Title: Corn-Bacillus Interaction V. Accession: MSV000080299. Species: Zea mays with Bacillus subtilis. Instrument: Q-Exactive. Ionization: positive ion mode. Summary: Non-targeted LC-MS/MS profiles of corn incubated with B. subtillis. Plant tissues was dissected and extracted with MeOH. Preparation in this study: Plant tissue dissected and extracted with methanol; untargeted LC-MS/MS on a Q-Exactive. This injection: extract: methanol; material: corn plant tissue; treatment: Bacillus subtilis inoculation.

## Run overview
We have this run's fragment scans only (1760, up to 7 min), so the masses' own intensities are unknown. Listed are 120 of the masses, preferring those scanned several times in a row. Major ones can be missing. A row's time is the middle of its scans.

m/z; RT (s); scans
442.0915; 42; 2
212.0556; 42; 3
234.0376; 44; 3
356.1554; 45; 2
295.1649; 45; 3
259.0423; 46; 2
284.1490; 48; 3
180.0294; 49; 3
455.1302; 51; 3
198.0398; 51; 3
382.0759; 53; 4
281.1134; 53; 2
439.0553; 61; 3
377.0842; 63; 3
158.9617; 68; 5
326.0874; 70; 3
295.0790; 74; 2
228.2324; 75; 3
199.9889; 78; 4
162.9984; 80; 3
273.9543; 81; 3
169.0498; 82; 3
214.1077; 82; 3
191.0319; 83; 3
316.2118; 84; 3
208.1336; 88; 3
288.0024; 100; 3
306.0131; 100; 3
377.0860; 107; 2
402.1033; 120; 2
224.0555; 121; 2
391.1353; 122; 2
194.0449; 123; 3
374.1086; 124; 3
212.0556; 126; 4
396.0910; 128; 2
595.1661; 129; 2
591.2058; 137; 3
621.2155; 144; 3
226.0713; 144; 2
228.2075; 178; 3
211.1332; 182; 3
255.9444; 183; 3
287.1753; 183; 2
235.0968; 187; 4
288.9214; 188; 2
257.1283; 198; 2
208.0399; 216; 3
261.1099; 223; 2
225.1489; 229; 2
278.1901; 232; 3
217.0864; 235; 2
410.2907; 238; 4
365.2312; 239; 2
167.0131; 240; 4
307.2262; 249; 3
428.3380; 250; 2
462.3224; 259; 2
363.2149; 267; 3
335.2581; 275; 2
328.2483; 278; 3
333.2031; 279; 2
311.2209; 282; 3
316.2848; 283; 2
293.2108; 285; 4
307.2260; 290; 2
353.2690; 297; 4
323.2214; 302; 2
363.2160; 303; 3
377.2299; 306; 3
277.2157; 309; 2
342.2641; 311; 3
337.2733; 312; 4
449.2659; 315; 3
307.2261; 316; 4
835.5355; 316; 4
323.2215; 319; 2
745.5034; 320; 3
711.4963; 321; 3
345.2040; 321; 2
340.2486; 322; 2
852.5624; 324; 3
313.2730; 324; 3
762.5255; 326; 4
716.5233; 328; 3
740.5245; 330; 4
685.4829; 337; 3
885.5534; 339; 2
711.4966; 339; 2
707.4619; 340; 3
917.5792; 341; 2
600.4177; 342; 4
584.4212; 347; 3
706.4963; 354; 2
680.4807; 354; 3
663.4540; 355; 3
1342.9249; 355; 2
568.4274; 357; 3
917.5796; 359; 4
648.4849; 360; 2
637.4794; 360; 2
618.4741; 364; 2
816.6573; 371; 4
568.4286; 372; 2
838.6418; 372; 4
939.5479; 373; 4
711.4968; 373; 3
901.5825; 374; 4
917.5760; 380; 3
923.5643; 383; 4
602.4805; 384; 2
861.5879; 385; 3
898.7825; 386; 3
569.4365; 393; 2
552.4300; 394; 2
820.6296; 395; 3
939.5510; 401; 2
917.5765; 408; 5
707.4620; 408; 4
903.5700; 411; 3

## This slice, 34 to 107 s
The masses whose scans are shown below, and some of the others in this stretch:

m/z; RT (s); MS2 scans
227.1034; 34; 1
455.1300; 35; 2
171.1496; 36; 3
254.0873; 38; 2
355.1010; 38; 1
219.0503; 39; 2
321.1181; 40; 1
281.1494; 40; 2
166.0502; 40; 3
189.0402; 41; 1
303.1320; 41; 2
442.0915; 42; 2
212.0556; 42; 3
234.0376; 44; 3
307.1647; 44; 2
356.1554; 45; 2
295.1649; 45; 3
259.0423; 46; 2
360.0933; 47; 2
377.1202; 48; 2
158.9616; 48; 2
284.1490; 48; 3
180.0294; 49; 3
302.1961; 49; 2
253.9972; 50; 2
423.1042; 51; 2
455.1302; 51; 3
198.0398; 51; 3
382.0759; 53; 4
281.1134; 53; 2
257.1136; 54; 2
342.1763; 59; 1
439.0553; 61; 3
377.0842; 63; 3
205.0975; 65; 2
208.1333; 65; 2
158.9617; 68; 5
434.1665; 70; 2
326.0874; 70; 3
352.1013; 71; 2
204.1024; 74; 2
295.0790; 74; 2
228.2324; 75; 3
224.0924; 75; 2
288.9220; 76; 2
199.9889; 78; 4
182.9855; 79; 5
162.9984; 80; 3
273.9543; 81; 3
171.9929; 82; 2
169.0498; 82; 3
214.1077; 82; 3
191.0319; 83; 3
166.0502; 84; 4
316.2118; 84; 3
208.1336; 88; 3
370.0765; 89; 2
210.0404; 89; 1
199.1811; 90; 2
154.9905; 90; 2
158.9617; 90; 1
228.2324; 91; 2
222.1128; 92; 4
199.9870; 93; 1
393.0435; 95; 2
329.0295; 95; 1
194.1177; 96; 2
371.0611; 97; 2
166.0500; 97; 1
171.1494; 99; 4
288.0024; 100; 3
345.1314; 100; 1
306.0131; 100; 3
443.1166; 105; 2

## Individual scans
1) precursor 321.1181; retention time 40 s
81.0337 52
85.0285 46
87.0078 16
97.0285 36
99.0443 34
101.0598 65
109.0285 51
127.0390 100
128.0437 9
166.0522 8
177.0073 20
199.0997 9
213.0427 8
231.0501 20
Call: Likely formula C13H20O9 ([M+H]+, ion C13H21O9+).
Peak assignments: 231.0501 C9H11O7+; 127.0390 C6H7O3+; 109.0285 C6H5O2+; 101.0598 C5H9O2+; 99.0443 C5H7O2+; 97.0285 C5H5O2+; 87.0078 C3H3O3+; 85.0285 C4H5O2+; 81.0337 C5H5O+

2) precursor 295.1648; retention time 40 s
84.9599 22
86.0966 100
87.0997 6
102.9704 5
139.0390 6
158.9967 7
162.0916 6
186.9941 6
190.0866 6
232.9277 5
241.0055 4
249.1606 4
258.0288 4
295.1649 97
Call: Ion formula probably C15H23N2O4+. A better scan would help confirm this.
Peak assignments: 295.1649 C15H23N2O4+ (precursor); 249.1606 C14H21N2O2+; 190.0866 C11H12NO2+; 162.0916 C10H12NO+; 139.0390 C7H7O3+; 86.0966 C5H12N+

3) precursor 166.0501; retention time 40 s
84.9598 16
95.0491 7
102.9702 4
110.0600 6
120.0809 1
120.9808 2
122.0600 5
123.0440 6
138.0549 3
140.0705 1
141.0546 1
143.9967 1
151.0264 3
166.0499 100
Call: Ion formula probably C8H8NO3+. May be an in-source fragment.
Peak assignments: 166.0499 C8H8NO3+ (precursor); 151.0264 C7H5NO3+•; 138.0549 C7H8NO2+; 123.0440 C7H7O2+; 122.0600 C7H8NO+; 110.0600 C6H8NO+; 95.0491 C6H7O+

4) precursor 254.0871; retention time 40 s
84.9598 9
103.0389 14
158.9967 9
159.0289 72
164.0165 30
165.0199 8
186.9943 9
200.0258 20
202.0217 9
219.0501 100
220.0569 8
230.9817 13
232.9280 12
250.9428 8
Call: Likely formula C8H12O8 ([M+NH4]+, ion C8H16NO8+). A better scan would help confirm this.
Peak assignments: 219.0501 C8H11O7+; 159.0289 C6H7O5+; 103.0389 C4H7O3+

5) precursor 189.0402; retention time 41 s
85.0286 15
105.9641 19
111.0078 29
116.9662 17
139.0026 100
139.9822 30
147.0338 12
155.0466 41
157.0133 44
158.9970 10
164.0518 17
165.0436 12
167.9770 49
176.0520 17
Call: The ion is C7H9O6+. A better scan would help confirm this. Much of the strong signal is not assigned to this ion.

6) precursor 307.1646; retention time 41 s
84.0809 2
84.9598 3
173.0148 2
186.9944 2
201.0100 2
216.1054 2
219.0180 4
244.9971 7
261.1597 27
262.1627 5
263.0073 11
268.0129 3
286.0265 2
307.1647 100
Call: Reads as calcium adduct ion (CaC10H27N4O4+).

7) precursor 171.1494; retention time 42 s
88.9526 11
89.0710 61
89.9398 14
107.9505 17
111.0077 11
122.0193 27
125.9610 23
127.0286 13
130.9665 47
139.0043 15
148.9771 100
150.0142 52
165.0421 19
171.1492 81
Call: Ion formula probably C9H19N2O+. This spectrum alone may not be enough to confirm it. Much of the strong signal is not assigned to this ion.

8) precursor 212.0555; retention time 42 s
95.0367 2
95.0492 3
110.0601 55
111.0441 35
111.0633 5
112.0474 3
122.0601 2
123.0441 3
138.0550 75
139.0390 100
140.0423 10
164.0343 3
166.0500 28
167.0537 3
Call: Likely DIMBOA, COc1ccc2c(c1)OC(O)C(=O)N2O (C9H9NO5, [M+H]+).
Peak assignments: 166.0500 C8H8NO3+; 139.0390 C7H7O3+; 138.0550 C7H8NO2+; 111.0441 C6H7O2+; 110.0601 C6H8NO+
Ranked candidates for C9H9NO5 [M+H]+: DIMBOA, COc1ccc2c(c1)OC(O)C(=O)N2O (0.74); 2,5-dihydroxy-7-methoxy-4H-1,4-benzoxazin-3-one, COc1cc(O)c2c(c1)OC(O)C(=O)N2 (0.03); something else (0.23)

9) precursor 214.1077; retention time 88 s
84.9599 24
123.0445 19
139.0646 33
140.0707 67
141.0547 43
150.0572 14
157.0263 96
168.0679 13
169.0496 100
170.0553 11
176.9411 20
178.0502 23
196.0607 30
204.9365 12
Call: The ion is C10H16NO4+. Much of the strong signal is not assigned to this ion.

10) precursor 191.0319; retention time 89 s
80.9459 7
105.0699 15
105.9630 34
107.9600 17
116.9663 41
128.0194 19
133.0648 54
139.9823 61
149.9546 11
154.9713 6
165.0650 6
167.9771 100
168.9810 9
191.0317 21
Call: The ion is C8H8NaO4+. This ion alone may not settle the call. Much of the strong signal is not assigned to this ion.

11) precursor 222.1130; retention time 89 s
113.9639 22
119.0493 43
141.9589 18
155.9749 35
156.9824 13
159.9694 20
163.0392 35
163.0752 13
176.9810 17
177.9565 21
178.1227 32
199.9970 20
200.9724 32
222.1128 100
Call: The ion is C12H16NO3+.

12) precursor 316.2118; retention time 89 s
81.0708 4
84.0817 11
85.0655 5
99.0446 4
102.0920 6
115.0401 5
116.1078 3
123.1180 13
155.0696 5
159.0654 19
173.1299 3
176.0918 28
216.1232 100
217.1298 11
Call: Tentative formulas, best first: C16H30NO5+ 0.83. The first would be C16H29NO5 as [M+H]+. If C16H30NO5+: assigned ions: 216.1232 C10H18NO4+, 176.0918 C7H14NO4+, 159.0654 C7H11O4+, 155.0696 C8H11O3+, 102.0920 C5H12NO+, 85.0655 C5H9O+, 84.0817 C5H10N+, 81.0708 C6H9+.

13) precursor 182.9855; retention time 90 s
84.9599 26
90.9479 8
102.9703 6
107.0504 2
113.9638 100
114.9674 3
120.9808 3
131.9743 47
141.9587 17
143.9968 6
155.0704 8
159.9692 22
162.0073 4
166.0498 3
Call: Likely inorganic or metal-containing ion.

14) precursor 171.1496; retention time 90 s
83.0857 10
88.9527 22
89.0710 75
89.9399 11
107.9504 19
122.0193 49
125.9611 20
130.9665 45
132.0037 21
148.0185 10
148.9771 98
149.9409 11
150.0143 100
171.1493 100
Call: Ion formula probably C9H19N2O+. May be an in-source fragment. Much of the strong signal is not assigned to this ion.

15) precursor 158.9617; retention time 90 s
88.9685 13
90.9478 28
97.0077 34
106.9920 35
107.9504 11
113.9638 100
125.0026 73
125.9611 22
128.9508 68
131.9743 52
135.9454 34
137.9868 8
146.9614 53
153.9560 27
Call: Likely salt cluster ion.

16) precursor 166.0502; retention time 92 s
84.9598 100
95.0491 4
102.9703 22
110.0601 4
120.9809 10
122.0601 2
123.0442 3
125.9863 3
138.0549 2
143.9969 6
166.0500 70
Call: Reads as calcium adduct ion (CaC2H12N3O3+).

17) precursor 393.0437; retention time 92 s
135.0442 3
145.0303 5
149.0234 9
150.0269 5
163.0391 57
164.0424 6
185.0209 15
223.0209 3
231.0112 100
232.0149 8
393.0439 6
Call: [M+Na]+ of C15H14O11; best candidate, uncertain: 2-O-Caffeoylhydroxycitric acid, O=C(O)CC(O)(C(=O)O)C(OC(=O)C=Cc1ccc(O)c(O)c1)C(=O)O.
Peak assignments: 393.0439 C15H14NaO11+ (precursor); 231.0112 C6H8NaO8+; 185.0209 C9H6NaO3+; 163.0391 C9H7O3+; 149.0234 C8H5O3+
Ranked candidates for C15H14O11 [M+Na]+: 2-O-Caffeoylhydroxycitric acid, O=C(O)CC(O)(C(=O)O)C(OC(=O)C=Cc1ccc(O)c(O)c1)C(=O)O (0.59); something else (0.41)

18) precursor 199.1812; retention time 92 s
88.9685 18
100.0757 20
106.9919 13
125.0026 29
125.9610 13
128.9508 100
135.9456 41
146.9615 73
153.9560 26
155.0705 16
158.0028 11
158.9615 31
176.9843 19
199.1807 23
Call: Ion formula probably C11H23N2O+. This spectrum alone may not be enough to confirm it. Much of the strong signal is not assigned to this ion.

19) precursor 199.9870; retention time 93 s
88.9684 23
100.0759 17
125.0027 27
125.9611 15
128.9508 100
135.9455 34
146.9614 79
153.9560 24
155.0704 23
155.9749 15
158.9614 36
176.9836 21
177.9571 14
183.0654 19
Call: Likely inorganic or metal-containing ion.

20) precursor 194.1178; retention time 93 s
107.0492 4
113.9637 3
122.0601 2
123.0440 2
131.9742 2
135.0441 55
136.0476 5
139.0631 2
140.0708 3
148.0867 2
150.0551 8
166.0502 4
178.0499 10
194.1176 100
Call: Likely formula C11H15NO2 ([M+H]+, ion C11H16NO2+).
Peak assignments: 194.1176 C11H16NO2+ (precursor); 150.0551 C8H8NO2+; 140.0708 C7H10NO2+; 135.0441 C8H7O2+; 107.0492 C7H7O+

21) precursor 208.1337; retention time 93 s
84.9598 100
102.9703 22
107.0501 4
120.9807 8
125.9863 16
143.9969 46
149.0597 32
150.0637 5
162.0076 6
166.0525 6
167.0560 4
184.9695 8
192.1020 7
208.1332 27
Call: Ion formula probably C12H18NO2+. Much of the strong signal is not assigned to this ion.

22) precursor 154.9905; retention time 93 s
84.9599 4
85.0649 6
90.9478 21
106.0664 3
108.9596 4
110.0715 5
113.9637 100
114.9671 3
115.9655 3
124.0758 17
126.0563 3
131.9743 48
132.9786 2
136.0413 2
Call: Likely inorganic or metal-containing ion.

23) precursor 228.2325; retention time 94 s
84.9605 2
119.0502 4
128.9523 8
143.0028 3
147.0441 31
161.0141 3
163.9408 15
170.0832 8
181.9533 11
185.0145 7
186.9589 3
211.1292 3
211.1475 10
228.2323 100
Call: Ion formula probably C14H30NO+. A better scan would help confirm this.

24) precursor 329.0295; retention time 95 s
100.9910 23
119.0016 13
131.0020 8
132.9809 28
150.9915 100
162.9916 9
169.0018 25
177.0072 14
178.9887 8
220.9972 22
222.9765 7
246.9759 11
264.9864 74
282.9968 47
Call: Reads as calcium adduct ion (CaC10H13N2O8+).

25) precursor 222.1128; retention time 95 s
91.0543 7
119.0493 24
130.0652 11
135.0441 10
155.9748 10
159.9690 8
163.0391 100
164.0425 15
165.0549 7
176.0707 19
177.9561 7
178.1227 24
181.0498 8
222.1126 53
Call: Likely formula C12H15NO3 ([M+H]+, ion C12H16NO3+).
Peak assignments: 222.1126 C12H16NO3+ (precursor); 178.1227 C11H16NO+; 176.0707 C10H10NO2+; 165.0549 C9H9O3+; 163.0391 C9H7O3+; 135.0441 C8H7O2+; 130.0652 C9H8N+; 119.0493 C8H7O+; 91.0543 C7H7+
Ranked candidates for C12H15NO3 [M+H]+: 3-(3,4-dihydroxyphenyl)-N-propylprop-2-enamide, CCCNC(=O)C=Cc1ccc(O)c(O)c1 (0.35); 3-(3,4-dihydroxyphenyl)-N-propan-2-ylprop-2-enamide, CC(C)NC(=O)C=Cc1ccc(O)c(O)c1 (0.10); something else (0.55)

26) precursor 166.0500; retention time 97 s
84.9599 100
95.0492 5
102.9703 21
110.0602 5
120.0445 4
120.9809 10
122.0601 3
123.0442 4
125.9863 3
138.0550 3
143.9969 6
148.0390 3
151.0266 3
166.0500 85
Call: Reads as calcium adduct ion (CaC2H12N3O3+).

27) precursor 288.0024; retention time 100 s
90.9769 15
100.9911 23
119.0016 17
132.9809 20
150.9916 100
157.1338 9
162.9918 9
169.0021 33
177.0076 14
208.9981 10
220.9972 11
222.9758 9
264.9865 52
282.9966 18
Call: Reads as calcium adduct ion (CaC9H9N2O5Na+).

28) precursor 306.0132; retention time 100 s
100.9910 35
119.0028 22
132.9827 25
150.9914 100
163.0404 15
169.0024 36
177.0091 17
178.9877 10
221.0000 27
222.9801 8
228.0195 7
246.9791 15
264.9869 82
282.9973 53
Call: Reads as iron adduct ion (FeC6H15N2O7Na+).

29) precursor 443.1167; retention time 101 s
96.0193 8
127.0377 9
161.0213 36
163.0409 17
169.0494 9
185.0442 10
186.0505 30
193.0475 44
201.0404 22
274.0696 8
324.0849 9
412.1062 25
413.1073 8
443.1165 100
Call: Likely formula C17H24O12 ([M+Na]+, ion C17H24NaO12+).
Peak assignments: 443.1165 C17H24NaO12+ (precursor); 324.0849 C15H16O8+•; 274.0696 C11H14O8+•; 201.0404 C8H9O6+; 193.0475 C8H10NaO4+; 185.0442 C8H9O5+; 169.0494 C8H9O4+; 161.0213 C7H6NaO3+

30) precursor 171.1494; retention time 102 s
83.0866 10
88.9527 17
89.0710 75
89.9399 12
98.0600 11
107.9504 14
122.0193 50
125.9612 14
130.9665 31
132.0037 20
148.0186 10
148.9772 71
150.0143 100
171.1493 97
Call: Ion formula probably C9H19N2O+. This spectrum alone may not be enough to confirm it. Much of the strong signal is not assigned to this ion.

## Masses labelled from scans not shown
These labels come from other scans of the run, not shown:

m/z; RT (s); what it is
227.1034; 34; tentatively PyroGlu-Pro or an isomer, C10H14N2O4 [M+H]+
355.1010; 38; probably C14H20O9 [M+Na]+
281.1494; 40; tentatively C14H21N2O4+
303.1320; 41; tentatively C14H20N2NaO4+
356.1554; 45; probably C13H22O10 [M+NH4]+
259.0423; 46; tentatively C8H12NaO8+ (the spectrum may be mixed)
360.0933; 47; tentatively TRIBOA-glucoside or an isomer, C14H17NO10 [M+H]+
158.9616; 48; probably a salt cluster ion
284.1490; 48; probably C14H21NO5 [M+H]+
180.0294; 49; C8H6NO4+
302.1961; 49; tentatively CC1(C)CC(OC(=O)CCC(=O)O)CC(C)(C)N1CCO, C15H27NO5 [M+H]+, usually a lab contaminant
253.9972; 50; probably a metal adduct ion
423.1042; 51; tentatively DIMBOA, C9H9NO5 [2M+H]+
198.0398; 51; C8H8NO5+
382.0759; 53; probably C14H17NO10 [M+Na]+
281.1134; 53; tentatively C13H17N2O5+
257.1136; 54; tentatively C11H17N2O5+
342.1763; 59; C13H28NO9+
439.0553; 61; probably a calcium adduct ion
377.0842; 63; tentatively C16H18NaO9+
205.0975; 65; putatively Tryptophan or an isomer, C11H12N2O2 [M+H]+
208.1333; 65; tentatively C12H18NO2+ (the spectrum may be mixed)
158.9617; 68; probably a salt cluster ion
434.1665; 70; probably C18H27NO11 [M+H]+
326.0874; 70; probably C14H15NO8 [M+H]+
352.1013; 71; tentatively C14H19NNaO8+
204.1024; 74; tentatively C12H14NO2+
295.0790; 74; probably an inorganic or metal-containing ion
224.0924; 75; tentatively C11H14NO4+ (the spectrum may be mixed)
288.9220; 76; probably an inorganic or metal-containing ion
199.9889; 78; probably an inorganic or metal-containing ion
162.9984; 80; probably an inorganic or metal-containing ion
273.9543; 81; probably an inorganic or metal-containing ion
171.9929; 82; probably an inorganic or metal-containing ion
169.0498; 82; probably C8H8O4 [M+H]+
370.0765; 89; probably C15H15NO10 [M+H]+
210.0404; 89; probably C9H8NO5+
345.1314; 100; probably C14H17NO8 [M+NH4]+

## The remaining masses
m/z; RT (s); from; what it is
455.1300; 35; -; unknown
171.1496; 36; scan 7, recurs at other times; tentatively C9H19N2O+ (the spectrum may be mixed) (perhaps background, or a peak's tail)
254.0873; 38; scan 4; probably C8H12O8 [M+NH4]+
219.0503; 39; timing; probably [M+H-H2O]+ of the molecule that gives 254.0873 (C8H12O8)
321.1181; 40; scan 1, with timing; probably [M+H-H2O]+ of the molecule that gives 356.1554 (C13H22O10)
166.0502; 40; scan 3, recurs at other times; tentatively C8H8NO3+ (perhaps background, or a peak's tail)
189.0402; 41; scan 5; probably C7H9O6+ (the spectrum may be mixed)
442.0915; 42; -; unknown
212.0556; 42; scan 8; likely DIMBOA, C9H9NO5 [M+H]+
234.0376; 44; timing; probably [M+Na]+ of the molecule that gives 212.0556 (likely DIMBOA)
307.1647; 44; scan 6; probably a calcium adduct ion
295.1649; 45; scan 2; tentatively C15H23N2O4+
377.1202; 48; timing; probably [M+NH4]+ of the molecule that gives 360.0933 (tentatively TRIBOA-glucoside or an isomer)
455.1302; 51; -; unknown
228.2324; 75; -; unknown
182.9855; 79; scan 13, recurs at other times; probably an inorganic or metal-containing ion (perhaps background, or a peak's tail)
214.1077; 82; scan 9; probably C10H16NO4+ (the spectrum may be mixed)
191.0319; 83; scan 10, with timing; probably [M+Na]+ of the molecule that gives 169.0498 (C8H8O4)
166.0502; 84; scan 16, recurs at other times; probably a calcium adduct ion (perhaps background, or a peak's tail)
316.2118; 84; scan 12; unknown
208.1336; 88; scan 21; tentatively C12H18NO2+ (the spectrum may be mixed)
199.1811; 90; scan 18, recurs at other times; tentatively C11H23N2O+ (the spectrum may be mixed) (perhaps background, or a peak's tail)
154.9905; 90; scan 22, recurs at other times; probably an inorganic or metal-containing ion (perhaps background, or a peak's tail)
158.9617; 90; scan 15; probably a salt cluster ion
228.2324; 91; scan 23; tentatively C14H30NO+
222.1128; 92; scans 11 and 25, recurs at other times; probably C12H15NO3 [M+H]+ (perhaps background, or a peak's tail)
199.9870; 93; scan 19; probably an inorganic or metal-containing ion
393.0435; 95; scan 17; tentatively 2-O-Caffeoylhydroxycitric acid, C15H14O11 [M+Na]+
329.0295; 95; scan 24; probably a calcium adduct ion
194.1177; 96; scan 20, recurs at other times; probably C11H15NO2 [M+H]+ (perhaps background, or a peak's tail)
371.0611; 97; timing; probably [M+H]+ of the molecule that gives 393.0435 (tentatively 2-O-Caffeoylhydroxycitric acid)
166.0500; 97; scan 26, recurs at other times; probably a calcium adduct ion (perhaps background, or a peak's tail)
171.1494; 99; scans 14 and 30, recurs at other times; tentatively C9H19N2O+ (the spectrum may be mixed) (perhaps background, or a peak's tail)
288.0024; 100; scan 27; probably a calcium adduct ion
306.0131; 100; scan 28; probably an iron adduct ion
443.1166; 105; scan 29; probably C17H24O12 [M+Na]+

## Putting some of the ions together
- At 38 s, 2 masses probably come from one molecule, C8H12O8: 254.0873 [M+NH4]+ and 219.0503 [M+H-H2O]+.
- At 42 s, 2 masses probably come from one molecule, likely DIMBOA (C9H9NO5): 212.0556 [M+H]+ and 234.0376 [M+Na]+.
- At 45 s, 2 masses probably come from one molecule, C13H22O10: 356.1554 [M+NH4]+ and 321.1181 [M+H-H2O]+.
- At 47 s, 2 masses probably come from one molecule, tentatively TRIBOA-glucoside or an isomer (C14H17NO10): 360.0933 [M+H]+ and 377.1202 [M+NH4]+.
- At 82 s, 2 masses probably come from one molecule, C8H8O4: 169.0498 [M+H]+ and 191.0319 [M+Na]+.
- At 95 s, 2 masses probably come from one molecule, tentatively 2-O-Caffeoylhydroxycitric acid (C15H14O11): 393.0435 [M+Na]+ and 371.0611 [M+H]+.